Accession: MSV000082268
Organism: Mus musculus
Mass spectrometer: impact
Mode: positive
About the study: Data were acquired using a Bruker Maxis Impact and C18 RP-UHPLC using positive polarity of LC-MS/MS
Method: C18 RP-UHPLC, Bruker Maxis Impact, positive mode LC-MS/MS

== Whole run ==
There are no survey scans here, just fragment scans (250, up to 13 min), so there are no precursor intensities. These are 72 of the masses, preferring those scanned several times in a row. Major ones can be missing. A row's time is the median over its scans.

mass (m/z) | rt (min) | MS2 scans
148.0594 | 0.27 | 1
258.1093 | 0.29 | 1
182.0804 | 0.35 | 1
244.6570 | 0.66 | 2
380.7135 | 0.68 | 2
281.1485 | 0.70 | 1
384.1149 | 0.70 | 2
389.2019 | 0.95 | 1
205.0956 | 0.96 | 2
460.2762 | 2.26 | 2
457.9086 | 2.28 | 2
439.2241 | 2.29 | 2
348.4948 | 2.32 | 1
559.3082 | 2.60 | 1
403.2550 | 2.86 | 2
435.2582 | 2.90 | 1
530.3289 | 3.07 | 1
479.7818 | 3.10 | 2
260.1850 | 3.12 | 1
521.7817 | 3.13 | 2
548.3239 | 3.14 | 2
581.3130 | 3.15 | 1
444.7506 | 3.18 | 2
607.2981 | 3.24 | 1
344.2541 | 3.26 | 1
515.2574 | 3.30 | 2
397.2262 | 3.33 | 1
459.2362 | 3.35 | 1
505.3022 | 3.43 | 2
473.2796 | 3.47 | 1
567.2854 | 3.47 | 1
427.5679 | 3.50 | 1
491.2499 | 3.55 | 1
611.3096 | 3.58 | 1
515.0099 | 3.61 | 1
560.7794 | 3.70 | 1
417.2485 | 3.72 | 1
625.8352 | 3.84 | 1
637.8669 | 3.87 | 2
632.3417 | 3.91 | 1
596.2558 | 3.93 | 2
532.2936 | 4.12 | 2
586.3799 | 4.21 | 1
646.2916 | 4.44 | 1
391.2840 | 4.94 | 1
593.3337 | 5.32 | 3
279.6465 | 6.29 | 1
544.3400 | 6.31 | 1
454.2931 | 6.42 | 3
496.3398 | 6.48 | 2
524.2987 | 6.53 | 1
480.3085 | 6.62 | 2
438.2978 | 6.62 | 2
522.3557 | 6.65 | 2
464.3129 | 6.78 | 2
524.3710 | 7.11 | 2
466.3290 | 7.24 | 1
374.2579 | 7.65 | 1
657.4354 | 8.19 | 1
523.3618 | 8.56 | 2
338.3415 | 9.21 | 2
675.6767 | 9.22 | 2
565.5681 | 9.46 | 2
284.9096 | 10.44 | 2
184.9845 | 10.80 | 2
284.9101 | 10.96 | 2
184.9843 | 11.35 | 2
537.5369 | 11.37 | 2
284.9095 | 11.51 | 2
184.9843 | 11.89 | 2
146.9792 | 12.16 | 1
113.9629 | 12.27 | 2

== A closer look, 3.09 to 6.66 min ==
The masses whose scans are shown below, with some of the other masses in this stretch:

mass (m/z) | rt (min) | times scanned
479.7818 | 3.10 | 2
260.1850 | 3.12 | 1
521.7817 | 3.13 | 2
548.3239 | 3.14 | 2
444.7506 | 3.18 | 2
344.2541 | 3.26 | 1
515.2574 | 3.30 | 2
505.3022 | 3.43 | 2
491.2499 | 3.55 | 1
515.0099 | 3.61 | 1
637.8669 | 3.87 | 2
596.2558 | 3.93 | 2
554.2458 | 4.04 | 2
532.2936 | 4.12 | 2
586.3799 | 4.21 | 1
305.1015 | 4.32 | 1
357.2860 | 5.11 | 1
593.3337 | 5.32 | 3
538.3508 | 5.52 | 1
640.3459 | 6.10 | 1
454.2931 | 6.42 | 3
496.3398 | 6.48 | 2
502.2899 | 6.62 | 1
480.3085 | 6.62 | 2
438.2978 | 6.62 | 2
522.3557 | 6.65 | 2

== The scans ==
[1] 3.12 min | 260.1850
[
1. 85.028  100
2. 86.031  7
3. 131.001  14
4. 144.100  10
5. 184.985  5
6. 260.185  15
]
Ion formula C13H26NO4+; adduct and structure open. Likely class: Fatty Acyls.
Fragment ions: 260.185 precursor; 85.028 C4H5O2+

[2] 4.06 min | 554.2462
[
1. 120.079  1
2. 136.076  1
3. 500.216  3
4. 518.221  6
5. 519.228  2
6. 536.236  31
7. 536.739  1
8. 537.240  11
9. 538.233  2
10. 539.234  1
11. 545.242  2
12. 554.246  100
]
Ion C31H30F2N7O+; neutral C31H29F2N7O, RDBE 20; structure open.
Fragment ions: 554.246 precursor; 536.236 C31H28F2N7+ (loss of H2O); 519.228 C31H28FN6O+ (loss of H2FN); 518.221 C31H27FN6O+•; 136.076 C8H10NO+; 120.079 C8H10N+

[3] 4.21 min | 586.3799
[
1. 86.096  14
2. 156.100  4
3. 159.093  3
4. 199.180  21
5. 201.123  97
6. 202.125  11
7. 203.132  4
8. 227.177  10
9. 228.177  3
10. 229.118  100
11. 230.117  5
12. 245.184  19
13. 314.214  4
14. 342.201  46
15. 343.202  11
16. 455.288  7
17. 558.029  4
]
Likely formula C28H51N5O8 ([M+H]+, ion C28H52N5O8+).
Fragment ions: 455.288 C27H39N2O4+; 342.201 C16H28N3O5+; 230.117 C14H16NO2+; 229.118 C10H17N2O4+; 201.123 C9H17N2O3+; 199.180 C11H23N2O+; 156.100 C8H14NO2+; 86.096 C5H12N+

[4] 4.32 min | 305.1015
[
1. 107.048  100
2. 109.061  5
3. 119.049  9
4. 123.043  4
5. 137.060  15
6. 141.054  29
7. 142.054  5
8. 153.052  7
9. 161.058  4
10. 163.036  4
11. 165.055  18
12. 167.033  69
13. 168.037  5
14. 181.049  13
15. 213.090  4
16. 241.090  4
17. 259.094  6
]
Likely formula C16H16O6 ([M+H]+, ion C16H17O6+).
Fragment ions: 259.094 C15H15O4+ (loss of CH2O2); 181.049 C9H9O4+; 167.033 C8H7O4+; 141.054 C7H9O3+; 123.043 C7H7O2+; 119.049 C8H7O+; 107.048 C7H7O+
Possible structures for C16H16O6 [M+H]+ (probability): COc1cc(O)c(C(=O)C(O)Cc2ccc(O)cc2)c(O)c1 13%; none of these 87%

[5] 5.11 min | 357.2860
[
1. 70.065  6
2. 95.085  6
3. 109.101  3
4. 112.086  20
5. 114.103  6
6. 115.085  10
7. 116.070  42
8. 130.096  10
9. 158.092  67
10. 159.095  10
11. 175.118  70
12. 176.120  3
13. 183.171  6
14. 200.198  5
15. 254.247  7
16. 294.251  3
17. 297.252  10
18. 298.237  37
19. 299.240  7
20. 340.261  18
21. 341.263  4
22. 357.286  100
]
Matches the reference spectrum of Arg-C12:0. Formula C18H36N4O3, ion [M+H]+, structure CCCCCCCCCCCC(=O)NC(CCCN=C(N)N)C(=O)O. The spectrum does not place double bonds or branches.
Fragment ions: 357.286 precursor; 298.237 C17H32NO3+ (loss of CH5N3); 297.252 C17H33N2O2+ (loss of CH4N2O); 254.247 C16H32NO+; 175.118 C6H15N4O2+; 158.092 C6H12N3O2+; 130.096 C5H12N3O+; 116.070 C5H10NO2+; 115.085 C5H11N2O+; 112.086 C5H10N3+; 109.101 C8H13+; 95.085 C7H11+

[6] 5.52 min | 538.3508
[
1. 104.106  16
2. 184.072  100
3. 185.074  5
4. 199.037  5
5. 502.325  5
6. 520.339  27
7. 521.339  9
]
Likely formula C26H52NO8P ([M+H]+, ion C26H53NO8P+).
Fragment ions: 520.339 C26H51NO7P+ (loss of H2O); 502.325 C26H49NO6P+ (loss of 2 H2O); 184.072 C5H15NO4P+; 104.106 C5H14NO+

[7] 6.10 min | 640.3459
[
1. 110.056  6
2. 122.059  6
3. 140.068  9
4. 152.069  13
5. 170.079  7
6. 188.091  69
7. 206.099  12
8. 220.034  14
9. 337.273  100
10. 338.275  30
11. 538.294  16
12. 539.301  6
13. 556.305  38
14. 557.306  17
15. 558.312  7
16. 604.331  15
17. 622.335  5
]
Likely formula C29H54NO12P ([M+H]+, ion C29H55NO12P+). Likely class: Glycerophospholipids.
Fragment ions: 538.294 C21H49NO12P+; 337.273 C21H37O3+; 188.091 C8H14NO4+; 122.059 C7H8NO+
Possible structures for C29H54NO12P [M+H]+ (probability): CCCCCC=CCC=CCCCCCCCC(=O)OCC(O)COP(=O)(O)OCCNCC1(O)OCC(O)C(O)C1O 44%; CCCCCC=CCC=CCCCCCCCC(=O)OC(CO)COP(=O)(O)OCCNCC1(O)OCC(O)C(O)C1O 27%; Hexosyl LPE 18:2, CCCCCC=CCC=CCCCCCCCC(=O)OC(CO)COP(=O)(O)OCCNC1OC(CO)C(O)C(O)C1O 6%; none of these 23%

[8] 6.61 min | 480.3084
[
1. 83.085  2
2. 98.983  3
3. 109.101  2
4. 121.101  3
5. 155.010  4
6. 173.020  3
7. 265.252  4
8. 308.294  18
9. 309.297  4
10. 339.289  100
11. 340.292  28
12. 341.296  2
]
Level 3: LPE 18:1 | C23H46NO7P | [M+H]+. Double-bond position and branching are not determined.
Fragment ions: 339.289 C21H39O3+; 308.294 C20H38NO+; 265.252 C18H33O+

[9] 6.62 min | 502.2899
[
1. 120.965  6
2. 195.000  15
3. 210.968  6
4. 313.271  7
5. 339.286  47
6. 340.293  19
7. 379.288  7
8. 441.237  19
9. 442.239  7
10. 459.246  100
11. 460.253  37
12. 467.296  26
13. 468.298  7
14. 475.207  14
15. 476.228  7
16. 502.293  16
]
Appears at about the same time as scan 8, and together they fit one molecule, C23H46NO7P, as [M+H]+ there and [M+Na]+ here. That would make the ion C23H46NNaO7P+.
Fragment ions: 502.293 precursor; 459.246 C21H41NaO7P+ (loss of C2H5N); 441.237 C21H39NaO6P+ (loss of C2H7NO); 313.271 C19H37O3+

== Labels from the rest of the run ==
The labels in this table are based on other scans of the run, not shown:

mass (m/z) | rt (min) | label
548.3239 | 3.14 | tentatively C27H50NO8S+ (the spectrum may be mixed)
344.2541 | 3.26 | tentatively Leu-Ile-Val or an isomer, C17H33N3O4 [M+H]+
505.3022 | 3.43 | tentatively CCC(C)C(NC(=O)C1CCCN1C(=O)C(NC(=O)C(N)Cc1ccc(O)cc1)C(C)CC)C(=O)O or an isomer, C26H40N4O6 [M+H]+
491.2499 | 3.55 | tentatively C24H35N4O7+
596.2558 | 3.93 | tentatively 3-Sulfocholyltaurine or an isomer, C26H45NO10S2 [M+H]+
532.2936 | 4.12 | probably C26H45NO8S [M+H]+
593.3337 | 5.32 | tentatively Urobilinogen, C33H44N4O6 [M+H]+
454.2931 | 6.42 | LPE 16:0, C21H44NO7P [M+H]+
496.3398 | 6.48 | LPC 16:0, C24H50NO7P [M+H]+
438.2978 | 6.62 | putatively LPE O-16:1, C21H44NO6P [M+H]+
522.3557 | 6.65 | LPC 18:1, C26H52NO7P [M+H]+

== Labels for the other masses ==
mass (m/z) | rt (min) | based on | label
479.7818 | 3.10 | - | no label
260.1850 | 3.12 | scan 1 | C13H26NO4+
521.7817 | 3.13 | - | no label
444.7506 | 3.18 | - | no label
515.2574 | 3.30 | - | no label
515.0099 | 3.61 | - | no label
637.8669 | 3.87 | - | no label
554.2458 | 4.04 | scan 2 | C31H30F2N7O+
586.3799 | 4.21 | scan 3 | probably C28H51N5O8 [M+H]+
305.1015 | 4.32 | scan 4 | probably C16H16O6 [M+H]+
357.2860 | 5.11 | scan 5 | putatively Arg-C12:0 or an isomer, C18H36N4O3 [M+H]+
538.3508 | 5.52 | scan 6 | probably C26H52NO8P [M+H]+
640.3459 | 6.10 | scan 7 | probably C29H54NO12P [M+H]+
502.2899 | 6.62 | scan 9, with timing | probably [M+Na]+ of the molecule that gives 480.3085 (LPE 18:1)
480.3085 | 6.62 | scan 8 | LPE 18:1, C23H46NO7P [M+H]+

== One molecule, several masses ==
- At 6.62 min, 2 masses probably come from one molecule, LPE 18:1 (C23H46NO7P): 480.3085 [M+H]+ and 502.2899 [M+Na]+.